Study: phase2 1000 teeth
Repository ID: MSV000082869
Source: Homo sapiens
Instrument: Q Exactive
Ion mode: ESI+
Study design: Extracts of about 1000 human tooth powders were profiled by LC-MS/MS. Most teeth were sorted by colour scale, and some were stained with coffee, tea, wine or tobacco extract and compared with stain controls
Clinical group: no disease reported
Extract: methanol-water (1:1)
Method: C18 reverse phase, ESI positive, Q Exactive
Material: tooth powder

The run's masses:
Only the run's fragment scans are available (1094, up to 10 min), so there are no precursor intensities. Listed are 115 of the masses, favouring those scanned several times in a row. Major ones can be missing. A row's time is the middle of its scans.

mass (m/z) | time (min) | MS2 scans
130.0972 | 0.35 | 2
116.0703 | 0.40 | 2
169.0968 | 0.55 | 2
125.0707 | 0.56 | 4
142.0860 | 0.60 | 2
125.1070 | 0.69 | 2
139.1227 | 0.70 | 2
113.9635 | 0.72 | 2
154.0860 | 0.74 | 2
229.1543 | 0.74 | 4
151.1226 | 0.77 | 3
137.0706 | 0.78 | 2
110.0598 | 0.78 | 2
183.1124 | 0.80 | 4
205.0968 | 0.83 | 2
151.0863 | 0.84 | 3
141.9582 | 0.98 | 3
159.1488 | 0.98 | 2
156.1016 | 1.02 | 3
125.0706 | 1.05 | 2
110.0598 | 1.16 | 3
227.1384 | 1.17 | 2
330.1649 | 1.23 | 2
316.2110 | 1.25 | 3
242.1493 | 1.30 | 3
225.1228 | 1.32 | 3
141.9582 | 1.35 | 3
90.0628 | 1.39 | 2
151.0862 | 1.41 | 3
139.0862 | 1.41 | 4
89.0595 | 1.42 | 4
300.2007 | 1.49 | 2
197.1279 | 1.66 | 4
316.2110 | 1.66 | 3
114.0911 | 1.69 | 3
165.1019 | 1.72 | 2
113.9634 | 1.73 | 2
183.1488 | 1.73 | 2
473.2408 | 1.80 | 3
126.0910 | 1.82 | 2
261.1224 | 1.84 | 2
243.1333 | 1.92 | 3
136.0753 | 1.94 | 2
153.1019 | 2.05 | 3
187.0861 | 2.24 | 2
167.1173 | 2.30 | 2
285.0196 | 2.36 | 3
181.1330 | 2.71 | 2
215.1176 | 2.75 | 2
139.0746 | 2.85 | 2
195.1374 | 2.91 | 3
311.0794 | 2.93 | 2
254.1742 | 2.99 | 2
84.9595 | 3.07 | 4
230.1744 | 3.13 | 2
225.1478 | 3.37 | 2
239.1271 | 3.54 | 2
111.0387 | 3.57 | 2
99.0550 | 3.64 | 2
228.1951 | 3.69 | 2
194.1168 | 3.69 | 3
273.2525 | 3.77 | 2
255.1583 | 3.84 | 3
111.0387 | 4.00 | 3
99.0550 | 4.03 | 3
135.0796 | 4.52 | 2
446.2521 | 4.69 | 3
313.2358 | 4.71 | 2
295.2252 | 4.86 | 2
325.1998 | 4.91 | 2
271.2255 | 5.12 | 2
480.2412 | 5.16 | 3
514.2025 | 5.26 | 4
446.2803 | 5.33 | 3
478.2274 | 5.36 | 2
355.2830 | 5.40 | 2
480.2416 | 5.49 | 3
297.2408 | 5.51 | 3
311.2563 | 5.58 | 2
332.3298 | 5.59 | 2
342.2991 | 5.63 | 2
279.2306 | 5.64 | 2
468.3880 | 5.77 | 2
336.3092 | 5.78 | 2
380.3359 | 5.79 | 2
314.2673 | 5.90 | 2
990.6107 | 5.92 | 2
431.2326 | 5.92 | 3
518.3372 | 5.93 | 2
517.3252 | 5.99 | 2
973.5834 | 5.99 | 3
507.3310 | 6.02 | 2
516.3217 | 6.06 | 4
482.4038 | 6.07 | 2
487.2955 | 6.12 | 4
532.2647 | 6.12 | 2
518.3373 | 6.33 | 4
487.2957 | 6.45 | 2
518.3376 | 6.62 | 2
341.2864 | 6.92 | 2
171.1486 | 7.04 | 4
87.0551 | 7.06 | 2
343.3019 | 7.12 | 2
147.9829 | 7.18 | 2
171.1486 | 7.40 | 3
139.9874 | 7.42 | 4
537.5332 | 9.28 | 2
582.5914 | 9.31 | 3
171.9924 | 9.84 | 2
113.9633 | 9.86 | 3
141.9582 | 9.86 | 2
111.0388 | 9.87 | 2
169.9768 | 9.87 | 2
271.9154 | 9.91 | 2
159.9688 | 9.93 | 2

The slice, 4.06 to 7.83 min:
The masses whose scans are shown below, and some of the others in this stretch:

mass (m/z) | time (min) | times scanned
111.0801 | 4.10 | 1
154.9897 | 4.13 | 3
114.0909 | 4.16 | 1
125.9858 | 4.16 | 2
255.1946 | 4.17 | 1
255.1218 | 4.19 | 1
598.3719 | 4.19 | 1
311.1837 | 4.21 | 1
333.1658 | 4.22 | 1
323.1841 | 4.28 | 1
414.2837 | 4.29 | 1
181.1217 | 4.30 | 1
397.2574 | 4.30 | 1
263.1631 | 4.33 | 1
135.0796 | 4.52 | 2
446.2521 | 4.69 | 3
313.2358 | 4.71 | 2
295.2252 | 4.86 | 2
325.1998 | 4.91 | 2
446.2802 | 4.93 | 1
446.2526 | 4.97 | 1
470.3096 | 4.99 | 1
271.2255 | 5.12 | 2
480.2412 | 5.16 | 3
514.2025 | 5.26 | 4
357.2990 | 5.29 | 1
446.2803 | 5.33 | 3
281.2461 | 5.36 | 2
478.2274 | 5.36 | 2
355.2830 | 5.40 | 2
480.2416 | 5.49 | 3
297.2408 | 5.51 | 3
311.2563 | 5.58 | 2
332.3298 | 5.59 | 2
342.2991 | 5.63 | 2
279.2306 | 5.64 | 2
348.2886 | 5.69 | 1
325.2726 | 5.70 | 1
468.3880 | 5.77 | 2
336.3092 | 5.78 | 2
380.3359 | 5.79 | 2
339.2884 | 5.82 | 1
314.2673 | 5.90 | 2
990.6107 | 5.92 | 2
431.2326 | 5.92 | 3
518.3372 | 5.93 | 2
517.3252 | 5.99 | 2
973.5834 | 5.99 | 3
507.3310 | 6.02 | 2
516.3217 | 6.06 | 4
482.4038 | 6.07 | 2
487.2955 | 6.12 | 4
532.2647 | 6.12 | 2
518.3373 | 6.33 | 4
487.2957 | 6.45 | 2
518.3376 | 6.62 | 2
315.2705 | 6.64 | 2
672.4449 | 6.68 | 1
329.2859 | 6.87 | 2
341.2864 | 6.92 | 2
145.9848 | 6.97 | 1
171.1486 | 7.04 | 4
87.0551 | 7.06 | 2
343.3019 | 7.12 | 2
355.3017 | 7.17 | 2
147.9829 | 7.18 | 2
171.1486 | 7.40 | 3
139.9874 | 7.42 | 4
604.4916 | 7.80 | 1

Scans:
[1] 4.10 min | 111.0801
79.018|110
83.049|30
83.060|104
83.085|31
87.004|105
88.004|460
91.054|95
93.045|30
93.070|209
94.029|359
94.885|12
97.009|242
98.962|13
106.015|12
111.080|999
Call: Likely formula C7H10O ([M+H]+, ion C7H11O+).

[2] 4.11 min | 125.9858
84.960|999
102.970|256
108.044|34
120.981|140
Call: Reads as calcium adduct ion (CaC3H4NO2+). Estimated probability 0.65.

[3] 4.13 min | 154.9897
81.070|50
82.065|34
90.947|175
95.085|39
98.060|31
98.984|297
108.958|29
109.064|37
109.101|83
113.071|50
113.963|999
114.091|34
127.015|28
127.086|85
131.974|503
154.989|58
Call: Likely inorganic or metal-containing ion. Estimated probability 0.80.

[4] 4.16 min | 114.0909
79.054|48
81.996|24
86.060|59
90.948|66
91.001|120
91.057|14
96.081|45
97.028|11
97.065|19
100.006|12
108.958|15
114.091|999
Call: The ion is C6H12NO+.

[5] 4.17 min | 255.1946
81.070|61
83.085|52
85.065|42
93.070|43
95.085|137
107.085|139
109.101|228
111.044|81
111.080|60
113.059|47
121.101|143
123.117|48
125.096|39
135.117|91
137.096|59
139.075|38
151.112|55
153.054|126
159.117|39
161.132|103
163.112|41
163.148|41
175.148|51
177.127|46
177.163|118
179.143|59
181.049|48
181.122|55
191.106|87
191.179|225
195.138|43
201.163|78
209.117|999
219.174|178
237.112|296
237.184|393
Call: The ion is C15H27O3+. Estimated probability 1.00.
Annotated peaks:
  81.070 C6H9+
  83.085 C6H11+
  85.065 C5H9O+
  93.070 C7H9+
  95.085 C7H11+
  107.085 C8H11+
  109.101 C8H13+
  111.044 C6H7O2+
  111.080 C7H11O+
  113.059 C6H9O2+
  121.101 C9H13+
  123.117 C9H15+
  135.117 C10H15+
  137.096 C9H13O+
  151.112 C10H15O+
  161.132 C12H17+
  163.148 C12H19+ (C3H8O3 lost)
  175.148 C13H19+
  177.127 C12H17O+
  177.163 C13H21+ (C2H6O3 lost)
  179.143 C12H19O+ (C3H8O2 lost)
  181.122 C11H17O2+ (C4H10O lost)
  191.179 C14H23+ (CH2O2 + H2O lost)
  195.138 C12H19O2+ (C3H8O lost)
  201.163 C15H21+ (3 H2O lost)
  219.174 C15H23O+ (2 H2O lost)
  237.184 C15H25O2+ (H2O lost)

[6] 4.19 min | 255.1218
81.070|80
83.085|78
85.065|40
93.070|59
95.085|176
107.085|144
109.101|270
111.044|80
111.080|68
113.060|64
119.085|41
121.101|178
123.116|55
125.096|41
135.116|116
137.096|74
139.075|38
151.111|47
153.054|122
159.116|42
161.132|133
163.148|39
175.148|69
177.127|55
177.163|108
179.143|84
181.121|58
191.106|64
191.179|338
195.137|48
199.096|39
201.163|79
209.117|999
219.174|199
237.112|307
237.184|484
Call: The ion is C13H19O5+. Estimated probability 1.00.
Annotated peaks:
  81.070 C6H9+
  83.085 C6H11+
  93.070 C7H9+
  95.085 C7H11+
  107.085 C8H11+
  109.101 C8H13+
  111.044 C6H7O2+
  111.080 C7H11O+
  113.060 C6H9O2+
  119.085 C9H11+
  121.101 C9H13+
  123.116 C9H15+
  125.096 C8H13O+
  135.116 C10H15+
  137.096 C9H13O+
  151.111 C10H15O+
  153.054 C8H9O3+
  159.116 C12H15+ (CH4O5 lost)
  177.127 C12H17O+ (CH2O4 lost)
  181.121 C11H17O2+ (C2H2O3 lost)
  191.106 C12H15O2+ (CH2O2 + H2O lost)
  209.117 C12H17O3+ (CH2O2 lost)
  237.112 C13H17O4+ (H2O lost)

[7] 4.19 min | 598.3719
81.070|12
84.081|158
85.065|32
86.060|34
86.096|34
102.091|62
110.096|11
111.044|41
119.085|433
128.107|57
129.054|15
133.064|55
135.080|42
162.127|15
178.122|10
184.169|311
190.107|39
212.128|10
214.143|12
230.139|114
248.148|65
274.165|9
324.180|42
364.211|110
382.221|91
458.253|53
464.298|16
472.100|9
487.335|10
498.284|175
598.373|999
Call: Candidate ion formulas, none certain: C35H52NO7+ 0.72. Under C35H52NO7+: peaks explained: 498.284 C29H40NO6+, 458.253 C26H36NO6+, 382.221 C20H32NO6+, 364.211 C20H30NO5+, 324.180 C17H26NO5+, 248.148 C11H22NO5+, 230.139 C11H20NO4+, 190.107 C8H16NO4+, 184.169 C11H22NO+, 135.080 C9H11O+, 133.064 C9H9O+, 119.085 C9H11+, 111.044 C6H7O2+, 85.065 C5H9O+. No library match.

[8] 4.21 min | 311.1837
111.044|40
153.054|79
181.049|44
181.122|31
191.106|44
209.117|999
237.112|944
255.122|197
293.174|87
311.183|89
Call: Likely formula C17H26O5 ([M+H]+, ion C17H27O5+). Estimated probability 0.83.
Annotated peaks:
  153.054 C8H9O3+
  181.049 C9H9O4+
  191.106 C12H15O2+
  209.117 C12H17O3+
  237.112 C13H17O4+ (C4H10O lost)
  255.122 C13H19O5+ (C4H8 lost)
  293.174 C17H25O4+ (H2O lost)
  311.183 C17H27O5+ precursor

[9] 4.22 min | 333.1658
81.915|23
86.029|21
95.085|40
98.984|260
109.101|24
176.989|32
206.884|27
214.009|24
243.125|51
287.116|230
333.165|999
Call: Comes out with scan 8, and the two masses fit one molecule, C17H26O5, as [M+H]+ there and [M+Na]+ here. So this ion is probably C17H26NaO5+.

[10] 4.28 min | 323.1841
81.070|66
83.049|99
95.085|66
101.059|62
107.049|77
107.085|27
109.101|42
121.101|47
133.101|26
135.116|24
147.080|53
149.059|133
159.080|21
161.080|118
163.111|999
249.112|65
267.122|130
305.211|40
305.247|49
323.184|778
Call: Tentative composition C18H27O5+. Estimated probability 0.60.
Chance of each structure for C18H26O5 [M+H]+:
  CC(C)(C)c1cc(CCC(=O)OCC2(CO)COC2)ccc1O (in silico): 14%
  not listed: 86%
Annotated peaks:
  81.070 C6H9+
  83.049 C5H7O+
  95.085 C7H11+
  101.059 C5H9O2+
  107.049 C7H7O+
  109.101 C8H13+
  121.101 C9H13+
  147.080 C10H11O+
  149.059 C9H9O2+
  161.080 C7H13O4+
  163.111 C11H15O+
  249.112 C14H17O4+ (C4H10O lost)
  267.122 C14H19O5+ (C4H8 lost)
  323.184 C18H27O5+ precursor

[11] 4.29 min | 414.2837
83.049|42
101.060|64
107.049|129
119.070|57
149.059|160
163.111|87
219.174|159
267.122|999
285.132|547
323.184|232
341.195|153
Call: The ion is C22H40NO6+. Some main peaks are unassigned, so the spectrum may be mixed.

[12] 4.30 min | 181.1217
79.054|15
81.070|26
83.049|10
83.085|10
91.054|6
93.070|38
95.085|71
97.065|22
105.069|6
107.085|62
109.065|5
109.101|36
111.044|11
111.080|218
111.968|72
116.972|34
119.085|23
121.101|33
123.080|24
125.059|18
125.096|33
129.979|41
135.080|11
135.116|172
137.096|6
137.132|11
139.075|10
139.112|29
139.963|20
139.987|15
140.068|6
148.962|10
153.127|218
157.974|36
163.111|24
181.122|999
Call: Likely formula C11H16O2 ([M+H]+, ion C11H17O2+). Estimated probability 0.89.
Annotated peaks:
  79.054 C6H7+
  81.070 C6H9+
  83.049 C5H7O+ (C6H10O lost)
  83.085 C6H11+ (C5H6O2 lost)
  93.070 C7H9+ (C4H8O2 lost)
  95.085 C7H11+ (C4H6O2 lost)
  97.065 C6H9O+ (C5H8O lost)
  107.085 C8H11+ (C3H6O2 lost)
  109.101 C8H13+ (C3H4O2 lost)
  111.044 C6H7O2+ (C5H10 lost)
  111.080 C7H11O+ (C4H6O lost)
  119.085 C9H11+ (C2H6O2 lost)
  121.101 C9H13+ (C2H4O2 lost)
  123.080 C8H11O+ (C3H6O lost)
  125.059 C7H9O2+ (C4H8 lost)
  125.096 C8H13O+ (C3H4O lost)
  135.080 C9H11O+ (C2H6O lost)
  135.116 C10H15+ (CH2O2 lost)
  137.132 C10H17+ (CO2 lost)
  139.075 C8H11O2+ (C3H6 lost)
  139.112 C9H15O+ (C2H2O lost)
  153.127 C10H17O+ (CO lost)
  163.111 C11H15O+ (H2O lost)
  181.122 C11H17O2+ precursor

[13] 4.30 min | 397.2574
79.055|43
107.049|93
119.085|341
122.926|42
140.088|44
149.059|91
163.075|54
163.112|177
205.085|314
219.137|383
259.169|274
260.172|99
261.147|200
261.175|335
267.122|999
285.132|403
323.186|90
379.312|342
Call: [M+H]+ of C22H36O6; best candidate, uncertain: CC(C)(C)c1cc(CCC(=O)OCC(CO)(CO)CO)cc(C(C)(C)C)c1O. Estimated probability 0.50.
Chance of each structure for C22H36O6 [M+H]+:
  CC(C)(C)c1cc(CCC(=O)OCC(CO)(CO)CO)cc(C(C)(C)C)c1O: 50%
  CC(C)(C)c1cc(CCC(=O)C(O)C(CO)(CO)CO)cc(C(C)(C)C)c1O: 3%
  not listed: 47%
Annotated peaks:
  79.055 C6H7+
  107.049 C7H7O+
  119.085 C9H11+
  149.059 C9H9O2+
  163.075 C10H11O2+
  163.112 C11H15O+
  205.085 C12H13O3+
  219.137 C14H19O2+
  267.122 C14H19O5+
  285.132 C14H21O6+
  323.186 C18H27O5+ (C4H10O lost)

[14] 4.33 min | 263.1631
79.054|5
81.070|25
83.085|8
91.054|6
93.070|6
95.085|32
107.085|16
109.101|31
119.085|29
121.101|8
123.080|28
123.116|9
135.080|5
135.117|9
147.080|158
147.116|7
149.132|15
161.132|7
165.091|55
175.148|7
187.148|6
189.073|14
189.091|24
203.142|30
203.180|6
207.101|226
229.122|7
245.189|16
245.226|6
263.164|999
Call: Likely formula C16H22O3 ([M+H]+, ion C16H23O3+). Estimated probability 0.78.
Annotated peaks:
  81.070 C6H9+
  95.085 C7H11+
  107.085 C8H11+
  109.101 C8H13+
  119.085 C9H11+
  123.080 C8H11O+
  147.080 C10H11O+
  149.132 C11H17+
  165.091 C10H13O2+ (C6H10O lost)
  189.091 C12H13O2+ (C4H10O lost)
  203.142 C14H19O+ (C2H4O2 lost)
  207.101 C12H15O3+ (C4H8 lost)
  263.164 C16H23O3+ precursor

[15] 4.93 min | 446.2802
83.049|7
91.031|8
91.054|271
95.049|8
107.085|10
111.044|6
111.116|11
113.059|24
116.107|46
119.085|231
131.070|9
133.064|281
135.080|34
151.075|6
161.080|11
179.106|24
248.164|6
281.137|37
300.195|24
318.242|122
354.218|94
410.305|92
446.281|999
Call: Tentative composition C27H41ClNO2+. Estimated probability 0.51.
Annotated peaks:
  91.054 C7H7+
  113.059 C6H9O2+
  116.107 C6H14NO+
  119.085 C9H11+
  133.064 C9H9O+
  135.080 C9H11O+
  179.106 C11H15O2+
  300.195 C19H26NO2+
  318.242 C20H32NO2+
  354.218 C20H33ClNO2+ (C7H8 lost)
  410.305 C27H40NO2+ (HCl lost)
  446.281 C27H41ClNO2+ precursor

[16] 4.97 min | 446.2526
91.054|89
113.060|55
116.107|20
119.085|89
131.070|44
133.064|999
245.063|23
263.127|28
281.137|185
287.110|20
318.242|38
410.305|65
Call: Likely formula C25H32O6 ([M+NH4]+, ion C25H36NO6+). Estimated probability 0.89.
Chance of each structure for C25H32O6 [M+NH4]+:
  Cc1ccc(C2OC3COC(c4ccc(C(C)C)cc4)OC3C(C(O)CO)O2)cc1C: 18%
  Cc1ccc(C2OCC3OC(c4ccc(C(C)C)cc4)OC(C(O)CO)C3O2)cc1C: 10%
  Cc1ccc(C2OC(C(O)CO)C3OC(c4ccc(C)c(C)c4)OC(C)C3O2)cc1C: 5%
  not listed: 67%
Annotated peaks:
  91.054 C7H7+
  113.060 C6H9O2+
  119.085 C9H11+
  131.070 C6H11O3+
  133.064 C9H9O+
  281.137 C15H21O5+

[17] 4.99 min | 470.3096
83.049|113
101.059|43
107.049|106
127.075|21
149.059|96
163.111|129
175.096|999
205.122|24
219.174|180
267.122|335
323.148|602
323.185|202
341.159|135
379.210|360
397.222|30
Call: Likely formula C25H40O7 ([M+NH4]+, ion C25H44NO7+). Estimated probability 0.84.
Chance of each structure for C25H40O7 [M+NH4]+:
  CCC(=O)OCC(CO)(CO)COC(=O)CCc1cc(C(C)(C)C)c(O)c(C(C)(C)C)c1 (in silico): 20%
  not listed: 80%
Annotated peaks:
  83.049 C5H7O+
  101.059 C5H9O2+
  107.049 C7H7O+
  149.059 C9H9O2+
  163.111 C11H15O+
  175.096 C8H15O4+
  219.174 C15H23O+
  267.122 C14H19O5+
  323.185 C18H27O5+
  341.159 C17H25O7+

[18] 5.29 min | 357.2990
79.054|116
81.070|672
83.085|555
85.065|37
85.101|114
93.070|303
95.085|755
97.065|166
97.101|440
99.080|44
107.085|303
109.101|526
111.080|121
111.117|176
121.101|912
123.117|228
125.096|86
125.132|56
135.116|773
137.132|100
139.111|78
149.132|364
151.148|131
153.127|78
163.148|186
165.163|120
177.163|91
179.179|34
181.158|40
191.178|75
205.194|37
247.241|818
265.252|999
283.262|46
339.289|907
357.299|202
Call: C21H40O4, seen as [M+H]+: MG 18:1.
Annotated peaks:
  81.070 C6H9+
  83.085 C6H11+
  85.101 C6H13+
  93.070 C7H9+
  95.085 C7H11+
  97.065 C6H9O+
  97.101 C7H13+
  107.085 C8H11+
  109.101 C8H13+
  111.080 C7H11O+
  111.117 C8H15+
  121.101 C9H13+
  123.117 C9H15+
  125.096 C8H13O+
  135.116 C10H15+
  137.132 C10H17+
  139.111 C9H15O+
  149.132 C11H17+
  151.148 C11H19+
  153.127 C10H17O+
  163.148 C12H19+
  165.163 C12H21+
  177.163 C13H21+
  191.178 C14H23+
  247.241 C18H31+
  265.252 C18H33O+ (C3H8O3 lost)
  339.289 C21H39O3+ (H2O lost)
  357.299 C21H41O4+ precursor

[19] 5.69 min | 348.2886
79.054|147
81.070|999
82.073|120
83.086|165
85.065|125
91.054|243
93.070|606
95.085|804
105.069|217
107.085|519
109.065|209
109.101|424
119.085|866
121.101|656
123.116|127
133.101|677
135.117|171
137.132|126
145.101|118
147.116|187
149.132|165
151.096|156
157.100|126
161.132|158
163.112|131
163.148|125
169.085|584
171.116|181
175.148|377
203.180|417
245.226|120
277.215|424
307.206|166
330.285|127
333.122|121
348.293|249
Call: The ion is C22H38NO2+. Estimated probability 1.00.
Annotated peaks:
  79.054 C6H7+
  81.070 C6H9+
  83.086 C6H11+
  85.065 C5H9O+
  91.054 C7H7+
  93.070 C7H9+
  95.085 C7H11+
  105.069 C8H9+
  107.085 C8H11+
  109.065 C7H9O+
  109.101 C8H13+
  119.085 C9H11+
  121.101 C9H13+
  123.116 C9H15+
  133.101 C10H13+
  135.117 C10H15+
  137.132 C10H17+
  145.101 C11H13+
  147.116 C11H15+
  149.132 C11H17+
  157.100 C12H13+
  161.132 C12H17+
  163.112 C11H15O+
  163.148 C12H19+
  171.116 C13H15+
  175.148 C13H19+
  203.180 C15H23+
  245.226 C18H29+
  277.215 C18H29O2+ (C4H9N lost)
  348.293 C22H38NO2+ precursor

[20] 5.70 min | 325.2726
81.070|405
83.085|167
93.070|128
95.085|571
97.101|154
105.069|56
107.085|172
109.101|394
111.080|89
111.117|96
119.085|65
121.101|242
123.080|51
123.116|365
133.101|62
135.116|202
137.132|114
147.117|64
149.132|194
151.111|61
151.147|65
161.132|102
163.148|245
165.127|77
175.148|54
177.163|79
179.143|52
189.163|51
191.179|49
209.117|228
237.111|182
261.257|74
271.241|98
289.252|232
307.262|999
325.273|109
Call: The ion is C20H37O3+. Estimated probability 0.99.
Annotated peaks:
  81.070 C6H9+
  83.085 C6H11+
  93.070 C7H9+
  95.085 C7H11+
  97.101 C7H13+
  105.069 C8H9+
  107.085 C8H11+
  109.101 C8H13+
  111.080 C7H11O+
  111.117 C8H15+
  119.085 C9H11+
  121.101 C9H13+
  123.080 C8H11O+
  123.116 C9H15+
  133.101 C10H13+
  135.116 C10H15+
  137.132 C10H17+
  147.117 C11H15+
  149.132 C11H17+
  151.111 C10H15O+
  151.147 C11H19+
  161.132 C12H17+
  163.148 C12H19+
  165.127 C11H17O+
  175.148 C13H19+
  177.163 C13H21+
  179.143 C12H19O+
  191.179 C14H23+
  261.257 C19H33+ (CH2O2 + H2O lost)
  271.241 C20H31+ (3 H2O lost)
  289.252 C20H33O+ (2 H2O lost)
  307.262 C20H35O2+ (H2O lost)
  325.273 C20H37O3+ precursor

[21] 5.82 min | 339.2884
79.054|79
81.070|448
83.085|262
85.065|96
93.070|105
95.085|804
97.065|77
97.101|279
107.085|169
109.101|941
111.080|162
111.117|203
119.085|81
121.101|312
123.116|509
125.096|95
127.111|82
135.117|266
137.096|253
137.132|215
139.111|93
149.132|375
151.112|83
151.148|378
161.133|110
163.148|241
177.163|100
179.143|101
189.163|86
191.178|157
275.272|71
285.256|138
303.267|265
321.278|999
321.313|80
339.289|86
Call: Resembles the [M+H]+ spectrum of FA 20:2 (m/z 309.2788); the precursor differs by +CH2O. (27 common, 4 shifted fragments) Likely C21H38O3, observed as [M+H]+. Treat the relationship as a lead only.
Annotated peaks:
  79.054 C6H7+
  81.070 C6H9+
  83.085 C6H11+
  85.065 C5H9O+
  93.070 C7H9+
  95.085 C7H11+
  97.065 C6H9O+
  97.101 C7H13+
  107.085 C8H11+
  109.101 C8H13+
  111.080 C7H11O+
  111.117 C8H15+
  119.085 C9H11+
  121.101 C9H13+
  123.116 C9H15+
  125.096 C8H13O+
  127.111 C8H15O+
  135.117 C10H15+
  137.096 C9H13O+
  137.132 C10H17+
  139.111 C9H15O+
  149.132 C11H17+
  151.112 C10H15O+
  151.148 C11H19+
  161.133 C12H17+
  163.148 C12H19+
  177.163 C13H21+
  179.143 C12H19O+
  191.178 C14H23+
  303.267 C21H35O+ (2 H2O lost)
  321.278 C21H37O2+ (H2O lost)
  339.289 C21H39O3+ precursor

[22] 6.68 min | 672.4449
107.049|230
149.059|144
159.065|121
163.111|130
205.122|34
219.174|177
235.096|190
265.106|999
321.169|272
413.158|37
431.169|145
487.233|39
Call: Likely formula C39H58O8 ([M+NH4]+, ion C39H62NO8+). Estimated probability 0.90. Likely class: Benzene and substituted derivatives.
Annotated peaks:
  107.049 C7H7O+
  149.059 C9H9O2+
  159.065 C7H11O4+
  163.111 C11H15O+
  219.174 C15H23O+
  235.096 C13H15O4+
  265.106 C14H17O5+
  321.169 C18H25O5+
  431.169 C23H27O8+

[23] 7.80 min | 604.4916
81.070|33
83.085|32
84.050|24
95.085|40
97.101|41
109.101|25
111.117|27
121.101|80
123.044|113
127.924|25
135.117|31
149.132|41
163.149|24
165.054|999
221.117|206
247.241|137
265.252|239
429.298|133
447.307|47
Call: Likely formula C37H62O5 ([M+NH4]+, ion C37H66NO5+). Estimated probability 0.96.
Annotated peaks:
  95.085 C7H11+
  97.101 C7H13+
  121.101 C9H13+
  123.044 C7H7O2+
  149.132 C11H17+
  165.054 C9H9O3+
  221.117 C13H17O3+
  247.241 C18H31+
  265.252 C18H33O+
  447.307 C27H43O5+

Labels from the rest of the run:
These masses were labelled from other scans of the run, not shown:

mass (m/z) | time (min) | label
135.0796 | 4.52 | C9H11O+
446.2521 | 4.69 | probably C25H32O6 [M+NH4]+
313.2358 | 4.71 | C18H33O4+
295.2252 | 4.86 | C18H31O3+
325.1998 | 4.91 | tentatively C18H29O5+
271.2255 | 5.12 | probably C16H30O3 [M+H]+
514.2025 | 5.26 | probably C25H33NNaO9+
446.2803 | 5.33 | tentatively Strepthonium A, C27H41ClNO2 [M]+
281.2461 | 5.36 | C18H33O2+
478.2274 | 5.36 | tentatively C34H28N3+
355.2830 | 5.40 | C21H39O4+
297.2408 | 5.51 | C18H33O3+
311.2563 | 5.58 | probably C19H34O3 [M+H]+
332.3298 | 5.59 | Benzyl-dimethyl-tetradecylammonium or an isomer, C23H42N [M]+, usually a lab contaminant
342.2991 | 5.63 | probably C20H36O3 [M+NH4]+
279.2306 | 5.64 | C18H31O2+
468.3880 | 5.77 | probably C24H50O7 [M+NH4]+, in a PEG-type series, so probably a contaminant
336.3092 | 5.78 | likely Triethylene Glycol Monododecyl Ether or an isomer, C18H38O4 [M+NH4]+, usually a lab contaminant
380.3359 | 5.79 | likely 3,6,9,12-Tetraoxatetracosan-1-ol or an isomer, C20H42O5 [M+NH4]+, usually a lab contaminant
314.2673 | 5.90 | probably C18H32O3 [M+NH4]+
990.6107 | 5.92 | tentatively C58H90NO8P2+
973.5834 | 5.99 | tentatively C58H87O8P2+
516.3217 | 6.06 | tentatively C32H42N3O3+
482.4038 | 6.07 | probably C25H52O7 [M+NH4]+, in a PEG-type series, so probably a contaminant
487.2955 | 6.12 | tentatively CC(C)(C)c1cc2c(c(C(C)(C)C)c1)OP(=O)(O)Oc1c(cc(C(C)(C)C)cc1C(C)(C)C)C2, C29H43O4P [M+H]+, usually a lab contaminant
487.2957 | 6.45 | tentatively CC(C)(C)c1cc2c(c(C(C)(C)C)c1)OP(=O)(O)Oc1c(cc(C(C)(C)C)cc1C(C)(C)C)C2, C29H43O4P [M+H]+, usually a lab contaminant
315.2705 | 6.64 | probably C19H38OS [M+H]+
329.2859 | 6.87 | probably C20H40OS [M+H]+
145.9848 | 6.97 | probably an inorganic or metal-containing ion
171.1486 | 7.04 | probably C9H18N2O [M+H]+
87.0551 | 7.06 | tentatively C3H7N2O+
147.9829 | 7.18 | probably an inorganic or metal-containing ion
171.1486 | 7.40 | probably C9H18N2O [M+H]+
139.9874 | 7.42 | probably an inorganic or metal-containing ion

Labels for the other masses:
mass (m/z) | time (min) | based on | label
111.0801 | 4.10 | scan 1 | probably C7H10O [M+H]+
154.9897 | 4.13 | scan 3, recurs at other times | probably an inorganic or metal-containing ion (perhaps background, or a peak's tail)
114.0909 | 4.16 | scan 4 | probably C6H12NO+
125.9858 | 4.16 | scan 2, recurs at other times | probably a calcium adduct ion (perhaps background, or a peak's tail)
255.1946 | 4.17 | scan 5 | C15H27O3+
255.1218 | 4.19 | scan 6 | C13H19O5+
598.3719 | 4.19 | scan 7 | unknown
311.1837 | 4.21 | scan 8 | probably C17H26O5 [M+H]+
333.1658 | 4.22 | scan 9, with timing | probably [M+Na]+ of the molecule that gives 311.1837 (C17H26O5)
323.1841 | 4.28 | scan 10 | tentatively C18H27O5+
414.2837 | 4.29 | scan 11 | probably C22H40NO6+ (the spectrum may be mixed)
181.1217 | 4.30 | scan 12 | probably C11H16O2 [M+H]+
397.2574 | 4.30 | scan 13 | tentatively CC(C)(C)c1cc(CCC(=O)OCC(CO)(CO)CO)cc(C(C)(C)C)c1O, C22H36O6 [M+H]+, usually a lab contaminant
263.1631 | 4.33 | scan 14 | probably C16H22O3 [M+H]+
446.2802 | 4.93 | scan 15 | tentatively C27H41ClNO2+
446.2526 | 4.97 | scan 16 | probably C25H32O6 [M+NH4]+
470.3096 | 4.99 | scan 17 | probably C25H40O7 [M+NH4]+
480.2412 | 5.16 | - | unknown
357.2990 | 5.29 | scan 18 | putatively MG 18:1, C21H40O4 [M+H]+
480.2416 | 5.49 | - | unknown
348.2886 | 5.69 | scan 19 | C22H38NO2+
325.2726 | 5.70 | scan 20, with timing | probably [M+H]+ of the molecule that gives 342.2991 (C20H36O3)
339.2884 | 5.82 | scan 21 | probably C21H38O3 [M+H]+
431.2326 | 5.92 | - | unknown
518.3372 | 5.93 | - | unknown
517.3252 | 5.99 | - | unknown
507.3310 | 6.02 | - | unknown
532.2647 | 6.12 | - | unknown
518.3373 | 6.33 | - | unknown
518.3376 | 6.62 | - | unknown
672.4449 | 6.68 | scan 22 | probably C39H58O8 [M+NH4]+
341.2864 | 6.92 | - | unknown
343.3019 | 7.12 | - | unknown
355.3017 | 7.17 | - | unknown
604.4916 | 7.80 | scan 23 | probably C37H62O5 [M+NH4]+

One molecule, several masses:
- At 4.21 min, 2 masses probably come from one molecule, C17H26O5: 311.1837 [M+H]+ and 333.1658 [M+Na]+.
- At 5.63 min, 2 masses probably come from one molecule, C20H36O3: 342.2991 [M+NH4]+ and 325.2726 [M+H]+.